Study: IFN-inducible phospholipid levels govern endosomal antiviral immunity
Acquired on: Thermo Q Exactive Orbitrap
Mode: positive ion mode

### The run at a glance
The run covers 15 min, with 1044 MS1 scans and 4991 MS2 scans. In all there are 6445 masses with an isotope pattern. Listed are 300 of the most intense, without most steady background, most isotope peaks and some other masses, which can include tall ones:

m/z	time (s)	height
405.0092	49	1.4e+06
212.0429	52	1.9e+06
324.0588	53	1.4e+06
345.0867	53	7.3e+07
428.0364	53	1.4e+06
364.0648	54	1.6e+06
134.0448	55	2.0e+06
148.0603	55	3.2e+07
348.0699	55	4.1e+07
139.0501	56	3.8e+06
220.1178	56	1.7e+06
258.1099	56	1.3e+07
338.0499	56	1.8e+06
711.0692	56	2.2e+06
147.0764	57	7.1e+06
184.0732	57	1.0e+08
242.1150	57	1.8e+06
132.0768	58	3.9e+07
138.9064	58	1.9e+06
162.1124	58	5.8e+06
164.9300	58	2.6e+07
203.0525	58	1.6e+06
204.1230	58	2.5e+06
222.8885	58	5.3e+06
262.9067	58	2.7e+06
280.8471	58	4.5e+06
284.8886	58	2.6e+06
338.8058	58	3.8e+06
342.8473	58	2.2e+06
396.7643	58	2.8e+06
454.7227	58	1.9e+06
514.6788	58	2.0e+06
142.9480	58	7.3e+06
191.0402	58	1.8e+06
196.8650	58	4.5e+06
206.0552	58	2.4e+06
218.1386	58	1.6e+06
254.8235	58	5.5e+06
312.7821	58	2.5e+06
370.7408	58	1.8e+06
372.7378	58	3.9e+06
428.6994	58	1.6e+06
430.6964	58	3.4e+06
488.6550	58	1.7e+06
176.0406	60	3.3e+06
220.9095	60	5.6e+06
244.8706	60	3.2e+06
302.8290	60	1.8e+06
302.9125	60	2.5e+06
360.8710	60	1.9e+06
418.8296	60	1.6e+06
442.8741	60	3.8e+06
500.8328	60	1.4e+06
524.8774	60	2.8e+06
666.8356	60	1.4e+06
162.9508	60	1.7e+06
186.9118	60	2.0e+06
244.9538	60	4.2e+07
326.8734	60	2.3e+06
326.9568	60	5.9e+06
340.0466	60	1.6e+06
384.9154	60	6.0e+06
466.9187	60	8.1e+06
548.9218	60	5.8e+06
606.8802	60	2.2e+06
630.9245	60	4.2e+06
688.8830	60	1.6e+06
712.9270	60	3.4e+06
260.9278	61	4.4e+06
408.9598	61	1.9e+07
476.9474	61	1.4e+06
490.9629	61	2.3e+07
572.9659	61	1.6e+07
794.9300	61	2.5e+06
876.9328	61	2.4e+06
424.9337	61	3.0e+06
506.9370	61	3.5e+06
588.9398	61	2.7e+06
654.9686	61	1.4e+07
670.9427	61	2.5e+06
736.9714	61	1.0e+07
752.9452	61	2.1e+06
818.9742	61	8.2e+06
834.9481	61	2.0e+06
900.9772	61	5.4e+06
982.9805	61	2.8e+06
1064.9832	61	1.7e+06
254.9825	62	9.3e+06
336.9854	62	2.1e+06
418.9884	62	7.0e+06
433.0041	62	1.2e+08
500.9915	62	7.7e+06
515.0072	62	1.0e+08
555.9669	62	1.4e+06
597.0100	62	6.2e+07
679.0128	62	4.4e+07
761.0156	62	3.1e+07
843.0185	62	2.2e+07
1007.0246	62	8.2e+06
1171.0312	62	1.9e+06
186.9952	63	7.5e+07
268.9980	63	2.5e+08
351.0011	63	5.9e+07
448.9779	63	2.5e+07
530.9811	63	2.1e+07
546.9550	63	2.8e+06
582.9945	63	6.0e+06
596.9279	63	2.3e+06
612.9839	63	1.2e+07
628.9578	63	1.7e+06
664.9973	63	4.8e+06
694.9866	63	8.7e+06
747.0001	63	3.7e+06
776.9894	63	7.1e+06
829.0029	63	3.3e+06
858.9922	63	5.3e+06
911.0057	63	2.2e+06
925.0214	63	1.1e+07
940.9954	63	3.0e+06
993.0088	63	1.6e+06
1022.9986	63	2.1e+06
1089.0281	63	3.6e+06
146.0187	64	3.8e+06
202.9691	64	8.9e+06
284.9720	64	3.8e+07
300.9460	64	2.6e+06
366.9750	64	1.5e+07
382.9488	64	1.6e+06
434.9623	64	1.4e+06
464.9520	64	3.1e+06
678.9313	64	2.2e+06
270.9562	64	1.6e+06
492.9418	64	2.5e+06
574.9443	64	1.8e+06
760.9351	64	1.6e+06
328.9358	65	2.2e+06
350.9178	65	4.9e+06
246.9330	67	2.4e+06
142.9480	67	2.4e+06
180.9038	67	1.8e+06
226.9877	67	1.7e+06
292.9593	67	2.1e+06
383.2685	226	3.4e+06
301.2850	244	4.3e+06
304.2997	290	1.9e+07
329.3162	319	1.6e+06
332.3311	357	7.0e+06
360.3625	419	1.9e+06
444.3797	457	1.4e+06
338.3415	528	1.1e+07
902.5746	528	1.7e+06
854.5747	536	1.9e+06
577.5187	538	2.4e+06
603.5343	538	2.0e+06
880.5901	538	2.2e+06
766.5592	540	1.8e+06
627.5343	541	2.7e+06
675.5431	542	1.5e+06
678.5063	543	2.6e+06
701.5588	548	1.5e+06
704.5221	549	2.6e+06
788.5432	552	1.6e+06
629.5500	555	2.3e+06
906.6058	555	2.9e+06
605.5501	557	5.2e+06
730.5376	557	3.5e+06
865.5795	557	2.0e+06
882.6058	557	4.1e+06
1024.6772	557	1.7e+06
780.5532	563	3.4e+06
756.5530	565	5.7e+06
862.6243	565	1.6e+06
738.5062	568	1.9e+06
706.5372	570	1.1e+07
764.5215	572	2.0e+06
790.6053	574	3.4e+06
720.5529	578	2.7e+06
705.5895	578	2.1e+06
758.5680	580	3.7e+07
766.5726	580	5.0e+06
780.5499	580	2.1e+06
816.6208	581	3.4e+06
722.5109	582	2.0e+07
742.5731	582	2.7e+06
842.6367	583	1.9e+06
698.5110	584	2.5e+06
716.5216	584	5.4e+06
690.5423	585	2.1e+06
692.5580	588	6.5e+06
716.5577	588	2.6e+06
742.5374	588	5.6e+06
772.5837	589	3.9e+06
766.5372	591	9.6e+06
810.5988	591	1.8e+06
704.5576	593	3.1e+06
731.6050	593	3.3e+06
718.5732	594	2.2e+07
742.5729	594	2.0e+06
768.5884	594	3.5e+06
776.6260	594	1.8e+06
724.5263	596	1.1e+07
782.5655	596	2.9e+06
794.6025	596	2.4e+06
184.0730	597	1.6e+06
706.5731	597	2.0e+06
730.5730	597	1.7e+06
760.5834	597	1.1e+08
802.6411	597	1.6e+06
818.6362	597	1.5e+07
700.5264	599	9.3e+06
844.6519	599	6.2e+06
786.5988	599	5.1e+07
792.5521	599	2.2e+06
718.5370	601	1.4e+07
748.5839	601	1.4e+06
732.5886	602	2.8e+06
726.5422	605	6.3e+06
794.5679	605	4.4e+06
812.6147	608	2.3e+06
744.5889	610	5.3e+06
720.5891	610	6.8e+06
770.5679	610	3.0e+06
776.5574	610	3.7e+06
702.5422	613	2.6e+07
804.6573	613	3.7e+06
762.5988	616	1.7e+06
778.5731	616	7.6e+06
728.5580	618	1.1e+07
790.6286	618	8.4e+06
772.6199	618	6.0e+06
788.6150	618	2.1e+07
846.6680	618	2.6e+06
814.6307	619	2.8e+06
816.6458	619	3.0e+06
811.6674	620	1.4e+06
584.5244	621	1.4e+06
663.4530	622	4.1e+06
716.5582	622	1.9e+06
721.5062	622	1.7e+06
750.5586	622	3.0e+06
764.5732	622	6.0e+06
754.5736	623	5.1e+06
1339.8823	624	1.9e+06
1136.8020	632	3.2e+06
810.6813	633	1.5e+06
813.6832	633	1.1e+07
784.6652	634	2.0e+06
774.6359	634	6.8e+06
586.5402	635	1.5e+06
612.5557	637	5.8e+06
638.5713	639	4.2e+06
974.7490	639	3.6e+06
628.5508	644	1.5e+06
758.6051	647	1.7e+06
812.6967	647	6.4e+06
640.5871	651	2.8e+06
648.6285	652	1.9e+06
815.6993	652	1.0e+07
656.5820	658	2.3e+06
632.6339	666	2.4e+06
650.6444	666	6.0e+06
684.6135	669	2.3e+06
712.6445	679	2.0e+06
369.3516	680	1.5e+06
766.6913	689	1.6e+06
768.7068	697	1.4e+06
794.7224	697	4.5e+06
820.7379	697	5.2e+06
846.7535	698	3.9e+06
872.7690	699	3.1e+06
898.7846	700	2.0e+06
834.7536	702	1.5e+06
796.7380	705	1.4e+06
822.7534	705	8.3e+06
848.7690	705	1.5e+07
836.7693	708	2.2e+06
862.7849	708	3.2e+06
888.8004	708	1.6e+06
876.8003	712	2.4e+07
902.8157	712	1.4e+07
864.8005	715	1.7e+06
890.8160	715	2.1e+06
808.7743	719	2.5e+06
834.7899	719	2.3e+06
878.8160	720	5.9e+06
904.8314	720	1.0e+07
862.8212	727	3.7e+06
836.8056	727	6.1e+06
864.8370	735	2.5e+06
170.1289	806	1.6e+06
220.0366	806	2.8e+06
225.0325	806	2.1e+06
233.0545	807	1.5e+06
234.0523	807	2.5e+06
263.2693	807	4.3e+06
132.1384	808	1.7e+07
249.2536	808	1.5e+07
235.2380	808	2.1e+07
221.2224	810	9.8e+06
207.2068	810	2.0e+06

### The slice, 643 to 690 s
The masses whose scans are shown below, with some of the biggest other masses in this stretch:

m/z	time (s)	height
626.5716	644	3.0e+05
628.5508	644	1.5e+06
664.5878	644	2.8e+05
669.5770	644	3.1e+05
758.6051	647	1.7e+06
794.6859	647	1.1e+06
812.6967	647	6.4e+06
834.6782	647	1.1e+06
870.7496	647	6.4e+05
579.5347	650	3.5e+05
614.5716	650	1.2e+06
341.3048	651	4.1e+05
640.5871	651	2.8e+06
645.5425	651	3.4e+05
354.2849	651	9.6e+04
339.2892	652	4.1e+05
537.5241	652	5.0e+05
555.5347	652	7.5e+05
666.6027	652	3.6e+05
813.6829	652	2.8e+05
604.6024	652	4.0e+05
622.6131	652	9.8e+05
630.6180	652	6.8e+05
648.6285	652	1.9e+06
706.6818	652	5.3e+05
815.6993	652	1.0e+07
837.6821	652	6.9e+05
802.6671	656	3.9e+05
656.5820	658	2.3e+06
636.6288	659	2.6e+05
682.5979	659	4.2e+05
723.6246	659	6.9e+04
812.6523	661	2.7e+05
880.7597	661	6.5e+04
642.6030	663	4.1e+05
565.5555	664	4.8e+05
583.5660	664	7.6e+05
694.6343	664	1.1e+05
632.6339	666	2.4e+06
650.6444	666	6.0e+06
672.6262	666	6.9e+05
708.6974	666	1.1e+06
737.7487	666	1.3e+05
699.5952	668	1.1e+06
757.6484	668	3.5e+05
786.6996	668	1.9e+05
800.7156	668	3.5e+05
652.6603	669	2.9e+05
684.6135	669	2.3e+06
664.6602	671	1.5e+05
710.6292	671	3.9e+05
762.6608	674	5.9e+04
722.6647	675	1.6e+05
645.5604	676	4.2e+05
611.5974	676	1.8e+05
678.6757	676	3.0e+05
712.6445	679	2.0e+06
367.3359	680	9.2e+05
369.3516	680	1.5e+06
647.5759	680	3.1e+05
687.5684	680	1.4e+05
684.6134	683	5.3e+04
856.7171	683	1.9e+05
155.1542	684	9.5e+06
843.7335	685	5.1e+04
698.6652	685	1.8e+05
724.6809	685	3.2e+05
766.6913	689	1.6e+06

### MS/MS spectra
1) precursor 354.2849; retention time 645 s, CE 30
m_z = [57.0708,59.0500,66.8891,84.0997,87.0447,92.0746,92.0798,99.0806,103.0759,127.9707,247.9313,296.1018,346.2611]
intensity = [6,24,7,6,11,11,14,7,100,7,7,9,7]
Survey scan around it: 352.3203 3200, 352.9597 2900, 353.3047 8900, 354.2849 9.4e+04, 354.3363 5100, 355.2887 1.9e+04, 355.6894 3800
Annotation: C17H40NO6+; most likely C17H36O6 as [M+NH4]+. No structure assigned. This scan alone may not settle the call. (p = 0.88).
Annotated peaks: 57.0708 C4H9+; 59.0500 C3H7O+; 87.0447 C4H7O2+; 99.0806 C6H11O+; 103.0759 C5H11O2+
Structure candidates for C17H36O6 [M+NH4]+, most likely first: CCCCOCCOCCOCOCCOCCOCCCC, p=38%; not listed, p=62%

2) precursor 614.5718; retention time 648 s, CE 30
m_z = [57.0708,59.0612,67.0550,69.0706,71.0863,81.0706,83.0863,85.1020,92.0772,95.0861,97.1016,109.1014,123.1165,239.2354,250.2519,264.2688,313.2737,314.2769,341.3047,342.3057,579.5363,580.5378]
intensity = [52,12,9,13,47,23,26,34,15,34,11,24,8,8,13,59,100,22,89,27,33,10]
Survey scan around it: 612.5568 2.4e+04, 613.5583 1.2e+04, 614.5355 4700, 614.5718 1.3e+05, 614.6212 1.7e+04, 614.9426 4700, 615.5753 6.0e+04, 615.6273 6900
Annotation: Composition C37H76NO5+; not identified further. (p = 0.99).
Annotated peaks: 57.0708 C4H9+; 67.0550 C5H7+; 69.0706 C5H9+; 71.0863 C5H11+; 81.0706 C6H9+; 83.0863 C6H11+; 85.1020 C6H13+; 95.0861 C7H11+; 97.1016 C7H13+; 109.1014 C8H13+; 123.1165 C9H15+; 264.2688 C18H34N+; 579.5363 C37H71O4+ loss of H2O + NH3

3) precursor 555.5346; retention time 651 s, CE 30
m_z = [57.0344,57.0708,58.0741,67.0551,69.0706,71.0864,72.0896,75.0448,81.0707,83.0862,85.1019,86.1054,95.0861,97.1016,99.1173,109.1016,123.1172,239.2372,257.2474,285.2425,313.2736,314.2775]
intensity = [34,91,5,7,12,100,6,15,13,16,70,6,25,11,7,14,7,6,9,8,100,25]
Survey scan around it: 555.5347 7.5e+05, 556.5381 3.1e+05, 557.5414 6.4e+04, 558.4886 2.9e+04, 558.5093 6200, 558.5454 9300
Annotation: Composition C35H71O4+; not identified further. (p = 1.00).
Annotated peaks: 57.0344 C3H5O+; 57.0708 C4H9+; 67.0551 C5H7+; 69.0706 C5H9+; 71.0864 C5H11+; 75.0448 C3H7O2+; 81.0707 C6H9+; 83.0862 C6H11+; 85.1019 C6H13+; 95.0861 C7H11+; 97.1016 C7H13+; 99.1173 C7H15+; 109.1016 C8H13+; 123.1172 C9H15+; 239.2372 C16H31O+

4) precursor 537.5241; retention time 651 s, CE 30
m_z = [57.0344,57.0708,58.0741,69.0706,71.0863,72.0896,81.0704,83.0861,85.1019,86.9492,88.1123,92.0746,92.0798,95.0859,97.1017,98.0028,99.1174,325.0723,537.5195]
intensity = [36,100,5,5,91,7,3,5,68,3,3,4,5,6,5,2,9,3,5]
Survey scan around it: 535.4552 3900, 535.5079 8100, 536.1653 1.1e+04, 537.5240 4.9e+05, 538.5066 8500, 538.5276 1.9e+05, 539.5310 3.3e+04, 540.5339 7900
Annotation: Best ion formula, uncertain: C35H69O3+. (p = 0.60).
Annotated peaks: 57.0344 C3H5O+; 57.0708 C4H9+; 69.0706 C5H9+; 71.0863 C5H11+; 83.0861 C6H11+; 85.1019 C6H13+; 95.0859 C7H11+; 97.1017 C7H13+; 99.1174 C7H15+

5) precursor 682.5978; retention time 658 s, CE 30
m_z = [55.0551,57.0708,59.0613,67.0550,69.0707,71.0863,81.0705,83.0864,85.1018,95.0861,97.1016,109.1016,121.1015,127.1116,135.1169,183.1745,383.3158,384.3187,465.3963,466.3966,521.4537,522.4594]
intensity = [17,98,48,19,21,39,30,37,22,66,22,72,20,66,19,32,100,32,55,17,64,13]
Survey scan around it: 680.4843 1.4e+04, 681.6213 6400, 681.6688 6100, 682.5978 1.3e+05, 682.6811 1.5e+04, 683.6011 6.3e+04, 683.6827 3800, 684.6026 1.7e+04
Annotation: Composition C41H80NO6+; not identified further. (p = 1.00).
Annotated peaks: 55.0551 C4H7+; 57.0708 C4H9+; 67.0550 C5H7+; 69.0707 C5H9+; 71.0863 C5H11+; 81.0705 C6H9+; 83.0864 C6H11+; 85.1018 C6H13+; 95.0861 C7H11+; 97.1016 C7H13+; 109.1016 C8H13+; 121.1015 C9H13+; 127.1116 C8H15O+; 135.1169 C10H15+; 183.1745 C12H23O+; 465.3963 C29H53O4+

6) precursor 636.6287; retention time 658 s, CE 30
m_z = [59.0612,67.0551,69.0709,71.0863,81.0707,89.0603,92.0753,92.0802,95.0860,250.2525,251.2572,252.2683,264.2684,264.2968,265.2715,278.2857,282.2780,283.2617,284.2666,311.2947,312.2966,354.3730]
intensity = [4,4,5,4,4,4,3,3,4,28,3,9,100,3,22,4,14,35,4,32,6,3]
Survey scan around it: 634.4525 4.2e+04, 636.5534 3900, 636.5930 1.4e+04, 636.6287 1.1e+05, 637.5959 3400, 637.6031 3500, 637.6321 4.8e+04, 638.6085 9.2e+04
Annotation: Composition C41H82NO3+; not identified further. This scan alone may not settle the call.

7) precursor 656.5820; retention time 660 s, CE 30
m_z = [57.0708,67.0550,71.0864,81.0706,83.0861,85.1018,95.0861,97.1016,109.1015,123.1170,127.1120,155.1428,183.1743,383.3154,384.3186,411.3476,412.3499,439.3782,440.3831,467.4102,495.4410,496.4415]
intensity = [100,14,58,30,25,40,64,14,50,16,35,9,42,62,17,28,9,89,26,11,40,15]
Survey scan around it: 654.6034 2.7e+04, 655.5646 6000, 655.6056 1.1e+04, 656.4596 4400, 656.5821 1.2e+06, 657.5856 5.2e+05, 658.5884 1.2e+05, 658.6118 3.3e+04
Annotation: triacylglycerol; TG 36:0; C39H74O6; [M+NH4]+. Only the total of carbons and double bonds is known.
Annotated peaks: 57.0708 C4H9+; 67.0550 C5H7+; 71.0864 C5H11+; 81.0706 C6H9+; 83.0861 C6H11+; 85.1018 C6H13+; 95.0861 C7H11+; 97.1016 C7H13+; 109.1015 C8H13+; 123.1170 C9H15+; 127.1120 C8H15O+; 155.1428 C10H19O+; 183.1743 C12H23O+; 411.3476 C25H47O4+; 467.4102 C29H55O4+ loss of C10H23NO2

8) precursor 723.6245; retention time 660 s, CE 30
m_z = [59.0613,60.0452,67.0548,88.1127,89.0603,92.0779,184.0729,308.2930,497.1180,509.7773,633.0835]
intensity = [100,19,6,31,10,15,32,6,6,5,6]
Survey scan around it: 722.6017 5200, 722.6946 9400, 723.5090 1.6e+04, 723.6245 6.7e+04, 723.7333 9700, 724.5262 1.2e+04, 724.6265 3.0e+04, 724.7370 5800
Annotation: By mass alone: 89.0603 C4H9O2+, 88.1127 C5H14N+, 67.0548 C5H7+, 60.0452 C2H6NO+.

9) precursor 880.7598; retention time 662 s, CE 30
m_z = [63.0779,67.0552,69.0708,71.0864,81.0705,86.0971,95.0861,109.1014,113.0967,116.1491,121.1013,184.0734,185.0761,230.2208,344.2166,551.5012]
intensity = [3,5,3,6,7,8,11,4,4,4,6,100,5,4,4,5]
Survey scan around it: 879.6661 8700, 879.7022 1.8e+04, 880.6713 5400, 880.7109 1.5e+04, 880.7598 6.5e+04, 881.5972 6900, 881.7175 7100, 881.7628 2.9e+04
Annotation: By mass alone: 121.1013 C9H13+, 95.0861 C7H11+, 86.0971 C5H12N+, 81.0705 C6H9+, 71.0864 C5H11+.

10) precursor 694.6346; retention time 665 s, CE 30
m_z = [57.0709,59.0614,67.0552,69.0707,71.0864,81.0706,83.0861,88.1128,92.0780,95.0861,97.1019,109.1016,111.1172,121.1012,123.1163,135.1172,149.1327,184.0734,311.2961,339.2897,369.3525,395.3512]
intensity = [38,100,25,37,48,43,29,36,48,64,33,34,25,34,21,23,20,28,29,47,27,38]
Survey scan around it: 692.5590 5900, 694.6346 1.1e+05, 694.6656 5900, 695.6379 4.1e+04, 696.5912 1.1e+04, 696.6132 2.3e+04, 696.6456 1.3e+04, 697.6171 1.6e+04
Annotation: Composition C43H84NO5+; not identified further. (p = 0.99). Class: Glycerolipids.
Annotated peaks: 57.0709 C4H9+; 67.0552 C5H7+; 69.0707 C5H9+; 71.0864 C5H11+; 81.0706 C6H9+; 83.0861 C6H11+; 95.0861 C7H11+; 97.1019 C7H13+; 109.1016 C8H13+; 111.1172 C8H15+; 121.1012 C9H13+; 135.1172 C10H15+; 149.1327 C11H17+; 311.2961 C20H39O2+; 339.2897 C21H39O3+; 369.3525 C27H45+

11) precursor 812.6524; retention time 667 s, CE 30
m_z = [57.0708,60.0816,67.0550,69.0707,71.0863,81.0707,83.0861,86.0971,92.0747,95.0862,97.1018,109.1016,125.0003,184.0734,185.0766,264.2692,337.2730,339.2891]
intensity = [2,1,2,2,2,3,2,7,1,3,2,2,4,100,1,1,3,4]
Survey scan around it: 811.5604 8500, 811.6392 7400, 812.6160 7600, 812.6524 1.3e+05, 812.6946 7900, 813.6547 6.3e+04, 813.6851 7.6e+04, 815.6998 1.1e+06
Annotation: Best ion formula, uncertain: C47H91NO7P+. Another ion of the same compound would help confirm this. (p = 0.85).
Annotated peaks: 86.0971 C5H12N+; 184.0734 C5H15NO4P+

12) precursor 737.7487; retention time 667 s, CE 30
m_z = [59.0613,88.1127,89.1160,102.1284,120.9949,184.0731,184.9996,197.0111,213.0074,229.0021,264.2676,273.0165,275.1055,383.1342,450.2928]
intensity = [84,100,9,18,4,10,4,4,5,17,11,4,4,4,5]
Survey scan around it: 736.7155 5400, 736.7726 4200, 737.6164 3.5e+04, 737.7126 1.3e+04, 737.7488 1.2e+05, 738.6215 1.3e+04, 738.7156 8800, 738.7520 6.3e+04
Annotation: By mass alone: 102.1284 C6H16N+, 88.1127 C5H14N+.

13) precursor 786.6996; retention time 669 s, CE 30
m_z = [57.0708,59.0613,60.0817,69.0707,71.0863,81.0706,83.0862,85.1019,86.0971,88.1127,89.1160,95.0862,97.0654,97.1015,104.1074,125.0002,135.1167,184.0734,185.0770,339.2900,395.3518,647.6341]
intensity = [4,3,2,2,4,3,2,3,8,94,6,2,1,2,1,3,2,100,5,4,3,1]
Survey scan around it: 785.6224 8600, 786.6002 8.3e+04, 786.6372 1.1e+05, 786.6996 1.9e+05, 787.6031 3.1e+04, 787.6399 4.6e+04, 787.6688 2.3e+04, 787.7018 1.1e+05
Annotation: By mass alone: 88.1127 C5H14N+, 86.0971 C5H12N+. The spectrum may be mixed.

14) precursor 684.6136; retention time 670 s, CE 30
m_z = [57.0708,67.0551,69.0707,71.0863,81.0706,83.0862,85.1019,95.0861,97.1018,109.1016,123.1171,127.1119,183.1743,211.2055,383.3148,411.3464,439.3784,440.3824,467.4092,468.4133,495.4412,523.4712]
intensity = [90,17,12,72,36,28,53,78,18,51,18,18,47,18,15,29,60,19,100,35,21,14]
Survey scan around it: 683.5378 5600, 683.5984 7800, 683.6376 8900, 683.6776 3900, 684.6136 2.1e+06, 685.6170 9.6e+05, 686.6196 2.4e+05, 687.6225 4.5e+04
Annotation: Lipid: TG 38:0 (C41H78O6, [M+NH4]+).
Annotated peaks: 57.0708 C4H9+; 67.0551 C5H7+; 69.0707 C5H9+; 71.0863 C5H11+; 81.0706 C6H9+; 83.0862 C6H11+; 85.1019 C6H13+; 95.0861 C7H11+; 97.1018 C7H13+; 109.1016 C8H13+; 123.1171 C9H15+; 127.1119 C8H15O+; 183.1743 C12H23O+; 495.4412 C31H59O4+ loss of C10H23NO2

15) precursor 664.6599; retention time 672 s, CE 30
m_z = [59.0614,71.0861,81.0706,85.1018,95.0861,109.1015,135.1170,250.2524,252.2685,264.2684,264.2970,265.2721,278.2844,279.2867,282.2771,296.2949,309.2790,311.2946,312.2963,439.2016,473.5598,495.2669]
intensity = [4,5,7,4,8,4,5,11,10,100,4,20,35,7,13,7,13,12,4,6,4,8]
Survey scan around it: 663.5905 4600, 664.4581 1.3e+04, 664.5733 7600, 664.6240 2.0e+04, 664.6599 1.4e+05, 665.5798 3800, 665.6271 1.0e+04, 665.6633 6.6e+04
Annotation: Composition C43H86NO3+; not identified further.

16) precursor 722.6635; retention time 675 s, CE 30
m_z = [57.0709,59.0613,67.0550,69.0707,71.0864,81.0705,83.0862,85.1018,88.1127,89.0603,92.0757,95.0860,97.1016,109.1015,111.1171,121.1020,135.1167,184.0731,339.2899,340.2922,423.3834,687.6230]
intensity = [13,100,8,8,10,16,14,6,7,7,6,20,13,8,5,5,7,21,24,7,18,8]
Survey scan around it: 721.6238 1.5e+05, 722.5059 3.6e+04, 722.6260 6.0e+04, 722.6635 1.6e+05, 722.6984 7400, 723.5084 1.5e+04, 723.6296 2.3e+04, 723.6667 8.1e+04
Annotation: Composition C45H88NO5+; not identified further. (p = 0.99).
Annotated peaks: 57.0709 C4H9+; 67.0550 C5H7+; 69.0707 C5H9+; 71.0864 C5H11+; 81.0705 C6H9+; 83.0862 C6H11+; 85.1018 C6H13+; 95.0860 C7H11+; 97.1016 C7H13+; 109.1015 C8H13+; 111.1171 C8H15+; 121.1020 C9H13+; 135.1167 C10H15+; 339.2899 C21H39O3+

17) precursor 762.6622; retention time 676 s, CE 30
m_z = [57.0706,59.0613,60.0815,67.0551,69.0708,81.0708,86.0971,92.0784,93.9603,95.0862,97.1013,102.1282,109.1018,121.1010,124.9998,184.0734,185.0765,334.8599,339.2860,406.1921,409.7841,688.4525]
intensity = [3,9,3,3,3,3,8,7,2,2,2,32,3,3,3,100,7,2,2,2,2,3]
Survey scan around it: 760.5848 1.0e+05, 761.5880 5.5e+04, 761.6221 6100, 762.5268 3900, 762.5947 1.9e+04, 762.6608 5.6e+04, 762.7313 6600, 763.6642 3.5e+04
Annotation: By mass alone: 102.1282 C6H16N+, 86.0971 C5H12N+.

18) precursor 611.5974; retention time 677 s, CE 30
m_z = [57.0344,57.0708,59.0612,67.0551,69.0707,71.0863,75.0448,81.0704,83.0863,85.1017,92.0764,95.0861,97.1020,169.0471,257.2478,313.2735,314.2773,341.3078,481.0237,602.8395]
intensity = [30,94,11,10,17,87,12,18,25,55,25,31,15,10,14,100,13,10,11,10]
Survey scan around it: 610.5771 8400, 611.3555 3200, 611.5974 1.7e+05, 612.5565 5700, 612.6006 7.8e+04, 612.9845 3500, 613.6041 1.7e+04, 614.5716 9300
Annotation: Composition C39H79O4+; not identified further. (p = 1.00). Class: Glycerolipids.
Annotated peaks: 57.0344 C3H5O+; 57.0708 C4H9+; 67.0551 C5H7+; 69.0707 C5H9+; 71.0863 C5H11+; 75.0448 C3H7O2+; 81.0704 C6H9+; 83.0863 C6H11+; 85.1017 C6H13+; 95.0861 C7H11+; 97.1020 C7H13+; 257.2478 C16H33O2+

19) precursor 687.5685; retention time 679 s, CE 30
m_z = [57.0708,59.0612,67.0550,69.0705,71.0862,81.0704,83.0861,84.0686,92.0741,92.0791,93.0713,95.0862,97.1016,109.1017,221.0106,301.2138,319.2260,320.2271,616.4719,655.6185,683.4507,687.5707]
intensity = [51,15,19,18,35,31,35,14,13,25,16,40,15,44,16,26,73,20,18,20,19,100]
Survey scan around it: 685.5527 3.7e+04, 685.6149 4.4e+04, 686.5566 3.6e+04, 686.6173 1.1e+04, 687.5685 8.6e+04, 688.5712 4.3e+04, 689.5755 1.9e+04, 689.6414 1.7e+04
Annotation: Best ion formula, uncertain: C45H76NaO3+. This spectrum alone may not be enough to confirm it. (p = 0.66).
Annotated peaks: 57.0708 C4H9+; 67.0550 C5H7+; 69.0705 C5H9+; 71.0862 C5H11+; 81.0704 C6H9+; 83.0861 C6H11+; 93.0713 C7H9+; 95.0862 C7H11+; 97.1016 C7H13+; 109.1017 C8H13+; 319.2260 C18H32NaO3+; 687.5707 C45H76NaO3+ precursor

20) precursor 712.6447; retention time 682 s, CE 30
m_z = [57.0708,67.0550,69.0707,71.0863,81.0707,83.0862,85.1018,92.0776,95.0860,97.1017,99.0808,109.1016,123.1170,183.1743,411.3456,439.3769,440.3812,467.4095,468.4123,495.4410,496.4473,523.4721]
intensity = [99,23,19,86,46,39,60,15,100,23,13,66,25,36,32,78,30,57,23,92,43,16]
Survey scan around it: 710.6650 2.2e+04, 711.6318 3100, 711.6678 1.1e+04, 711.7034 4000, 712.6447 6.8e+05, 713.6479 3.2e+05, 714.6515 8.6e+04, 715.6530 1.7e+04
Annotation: triacylglycerol; TG 40:0; C43H82O6; [M+NH4]+. Sum composition; the individual chains are not resolved.
Annotated peaks: 57.0708 C4H9+; 67.0550 C5H7+; 69.0707 C5H9+; 71.0863 C5H11+; 81.0707 C6H9+; 83.0862 C6H11+; 85.1018 C6H13+; 95.0860 C7H11+; 97.1017 C7H13+; 99.0808 C6H11O+; 109.1016 C8H13+; 123.1170 C9H15+; 183.1743 C12H23O+

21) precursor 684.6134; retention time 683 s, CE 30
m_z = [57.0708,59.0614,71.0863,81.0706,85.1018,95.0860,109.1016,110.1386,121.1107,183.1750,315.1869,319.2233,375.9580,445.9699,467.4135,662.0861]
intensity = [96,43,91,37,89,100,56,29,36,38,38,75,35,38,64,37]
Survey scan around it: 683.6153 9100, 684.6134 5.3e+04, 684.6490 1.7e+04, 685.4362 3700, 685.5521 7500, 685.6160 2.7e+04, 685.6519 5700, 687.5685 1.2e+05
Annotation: C41H82NO6+; most likely C41H78O6 as [M+NH4]+. No structure assigned. (p = 1.00).
Annotated peaks: 57.0708 C4H9+; 71.0863 C5H11+; 81.0706 C6H9+; 85.1018 C6H13+; 95.0860 C7H11+; 109.1016 C8H13+; 183.1750 C12H23O+

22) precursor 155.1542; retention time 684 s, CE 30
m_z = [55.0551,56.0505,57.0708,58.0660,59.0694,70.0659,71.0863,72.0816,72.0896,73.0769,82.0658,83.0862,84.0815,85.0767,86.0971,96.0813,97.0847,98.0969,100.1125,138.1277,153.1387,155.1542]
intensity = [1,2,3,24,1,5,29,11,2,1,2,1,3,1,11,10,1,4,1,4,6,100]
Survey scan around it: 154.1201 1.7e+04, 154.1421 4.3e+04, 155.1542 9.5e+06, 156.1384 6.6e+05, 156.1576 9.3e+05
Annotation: Composition C9H19N2+; not identified further. (p = 0.98).
Annotated peaks: 56.0505 C3H6N+ loss of C6H13N; 57.0708 C4H9+ loss of C5H10N2; 58.0660 C3H8N+ loss of C6H11N; 70.0659 C4H8N+ loss of C5H11N; 71.0863 C5H11+ loss of C4H8N2; 72.0816 C4H10N+ loss of C5H9N; 82.0658 C5H8N+ loss of C4H11N; 84.0815 C5H10N+ loss of C4H9N; 86.0971 C5H12N+ loss of C4H7N; 96.0813 C6H10N+ loss of C3H9N; 98.0969 C6H12N+ loss of C3H7N; 138.1277 C9H16N+ loss of NH3; 155.1542 C9H19N2+ precursor

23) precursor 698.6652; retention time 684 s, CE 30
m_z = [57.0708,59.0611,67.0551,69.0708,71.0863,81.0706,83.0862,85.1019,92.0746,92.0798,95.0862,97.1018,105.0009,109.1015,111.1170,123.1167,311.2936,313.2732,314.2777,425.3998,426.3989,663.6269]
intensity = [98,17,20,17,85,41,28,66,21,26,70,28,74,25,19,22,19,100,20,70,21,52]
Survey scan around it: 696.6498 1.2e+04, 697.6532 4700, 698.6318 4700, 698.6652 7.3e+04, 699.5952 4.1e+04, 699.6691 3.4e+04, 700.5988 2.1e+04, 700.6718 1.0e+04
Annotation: Composition C43H88NO5+; not identified further. (p = 1.00).
Annotated peaks: 57.0708 C4H9+; 67.0551 C5H7+; 69.0708 C5H9+; 71.0863 C5H11+; 81.0706 C6H9+; 83.0862 C6H11+; 85.1019 C6H13+; 95.0862 C7H11+; 97.1018 C7H13+; 109.1015 C8H13+; 111.1170 C8H15+; 123.1167 C9H15+; 425.3998 C27H53O3+

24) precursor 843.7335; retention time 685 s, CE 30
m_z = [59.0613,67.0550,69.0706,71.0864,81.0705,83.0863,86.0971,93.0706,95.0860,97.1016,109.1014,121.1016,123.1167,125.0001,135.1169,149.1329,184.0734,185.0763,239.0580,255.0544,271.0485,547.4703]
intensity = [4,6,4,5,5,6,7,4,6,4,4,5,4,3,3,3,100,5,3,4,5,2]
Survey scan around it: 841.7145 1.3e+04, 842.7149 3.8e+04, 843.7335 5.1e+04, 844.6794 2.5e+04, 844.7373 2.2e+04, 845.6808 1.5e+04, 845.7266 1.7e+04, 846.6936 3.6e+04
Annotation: [M+H]+ of SM 44:1;O2, C49H99N2O6P (rule-based lipid annotation). Sum composition; the individual chains are not resolved.
Annotated peaks: 67.0550 C5H7+; 69.0706 C5H9+; 71.0864 C5H11+; 81.0705 C6H9+; 83.0863 C6H11+; 86.0971 C5H12N+; 95.0860 C7H11+; 109.1014 C8H13+; 121.1016 C9H13+; 184.0734 C5H15NO4P+

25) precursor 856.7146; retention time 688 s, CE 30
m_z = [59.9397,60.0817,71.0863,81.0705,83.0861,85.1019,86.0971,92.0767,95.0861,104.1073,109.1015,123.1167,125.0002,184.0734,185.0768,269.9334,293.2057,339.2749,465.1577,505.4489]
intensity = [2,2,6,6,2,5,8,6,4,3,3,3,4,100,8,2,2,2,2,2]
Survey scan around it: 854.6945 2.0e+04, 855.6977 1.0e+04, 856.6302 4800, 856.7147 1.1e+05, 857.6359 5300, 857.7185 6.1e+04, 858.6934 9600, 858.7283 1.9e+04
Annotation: Lipid: PC O-42:2 (C50H98NO7P, [M+H]+).
Annotated peaks: 71.0863 C5H11+; 81.0705 C6H9+; 85.1019 C6H13+; 86.0971 C5H12N+; 95.0861 C7H11+; 125.0002 C2H6O4P+; 184.0734 C5H15NO4P+

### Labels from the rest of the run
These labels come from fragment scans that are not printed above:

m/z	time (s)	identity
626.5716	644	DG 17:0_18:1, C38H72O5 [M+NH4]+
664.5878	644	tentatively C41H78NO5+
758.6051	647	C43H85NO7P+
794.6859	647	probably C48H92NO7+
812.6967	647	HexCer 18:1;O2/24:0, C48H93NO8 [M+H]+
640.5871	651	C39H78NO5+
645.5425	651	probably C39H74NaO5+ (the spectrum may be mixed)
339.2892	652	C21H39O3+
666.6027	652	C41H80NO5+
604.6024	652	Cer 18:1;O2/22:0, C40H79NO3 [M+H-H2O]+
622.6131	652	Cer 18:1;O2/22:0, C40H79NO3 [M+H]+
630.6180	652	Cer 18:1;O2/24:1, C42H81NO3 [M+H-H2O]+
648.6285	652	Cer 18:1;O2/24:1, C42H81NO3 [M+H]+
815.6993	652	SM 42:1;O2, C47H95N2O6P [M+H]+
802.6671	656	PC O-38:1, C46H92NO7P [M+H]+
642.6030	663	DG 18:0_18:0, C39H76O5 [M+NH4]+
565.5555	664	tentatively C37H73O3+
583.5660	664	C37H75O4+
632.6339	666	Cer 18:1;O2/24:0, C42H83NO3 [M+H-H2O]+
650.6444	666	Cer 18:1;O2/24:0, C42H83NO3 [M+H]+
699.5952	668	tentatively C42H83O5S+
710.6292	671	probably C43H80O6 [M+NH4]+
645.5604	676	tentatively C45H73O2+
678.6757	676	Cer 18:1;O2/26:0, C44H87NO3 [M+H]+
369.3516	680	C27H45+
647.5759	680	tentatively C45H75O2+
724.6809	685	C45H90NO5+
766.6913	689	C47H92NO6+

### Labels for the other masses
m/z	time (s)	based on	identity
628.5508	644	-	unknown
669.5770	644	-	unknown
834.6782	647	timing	probably [M+Na]+ of the molecule that gives 812.6967 (HexCer 18:1;O2/24:0)
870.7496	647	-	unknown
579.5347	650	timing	probably an in-source fragment of the molecule that gives 614.5716 (C37H76NO5+)
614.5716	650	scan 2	C37H76NO5+
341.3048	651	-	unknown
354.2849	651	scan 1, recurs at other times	probably C17H36O6 [M+NH4]+ (perhaps background, or a peak's tail)
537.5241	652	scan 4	tentatively C35H69O3+
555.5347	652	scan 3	C35H71O4+
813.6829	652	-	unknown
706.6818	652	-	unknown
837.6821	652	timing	probably [M+Na]+ of the molecule that gives 815.6993 (SM 42:1;O2)
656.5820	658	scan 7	TG 36:0, C39H74O6 [M+NH4]+
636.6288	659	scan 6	probably C41H82NO3+
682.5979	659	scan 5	C41H80NO6+
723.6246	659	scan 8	unknown
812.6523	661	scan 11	tentatively C47H91NO7P+
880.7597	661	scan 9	unknown
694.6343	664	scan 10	C43H84NO5+
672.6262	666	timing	probably [M+Na]+ of the molecule that gives 650.6444 (Cer 18:1;O2/24:0)
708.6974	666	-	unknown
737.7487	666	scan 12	unknown
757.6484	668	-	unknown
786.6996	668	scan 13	unknown
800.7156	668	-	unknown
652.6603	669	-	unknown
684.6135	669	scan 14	TG 38:0, C41H78O6 [M+NH4]+
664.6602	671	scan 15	probably C43H86NO3+
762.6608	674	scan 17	unknown
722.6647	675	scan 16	C45H88NO5+
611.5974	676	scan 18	C39H79O4+
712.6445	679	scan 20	TG 40:0, C43H82O6 [M+NH4]+
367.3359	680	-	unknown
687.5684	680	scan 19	tentatively C45H76NaO3+
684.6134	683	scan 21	probably C41H78O6 [M+NH4]+
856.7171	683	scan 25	PC O-42:2, C50H98NO7P [M+H]+
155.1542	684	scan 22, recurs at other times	C9H19N2+ (perhaps background, or a peak's tail)
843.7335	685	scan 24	SM 44:1;O2, C49H99N2O6P [M+H]+
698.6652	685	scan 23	C43H88NO5+

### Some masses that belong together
- At 647 s, 2 masses probably come from one molecule, HexCer 18:1;O2/24:0 (C48H93NO8): 812.6967 [M+H]+ and 834.6782 [M+Na]+.
- At 652 s, 2 masses probably come from one molecule, SM 42:1;O2 (C47H95N2O6P): 815.6993 [M+H]+ and 837.6821 [M+Na]+.
- At 666 s, 2 masses probably come from one molecule, Cer 18:1;O2/24:0 (C42H83NO3): 650.6444 [M+H]+ and 672.6262 [M+Na]+.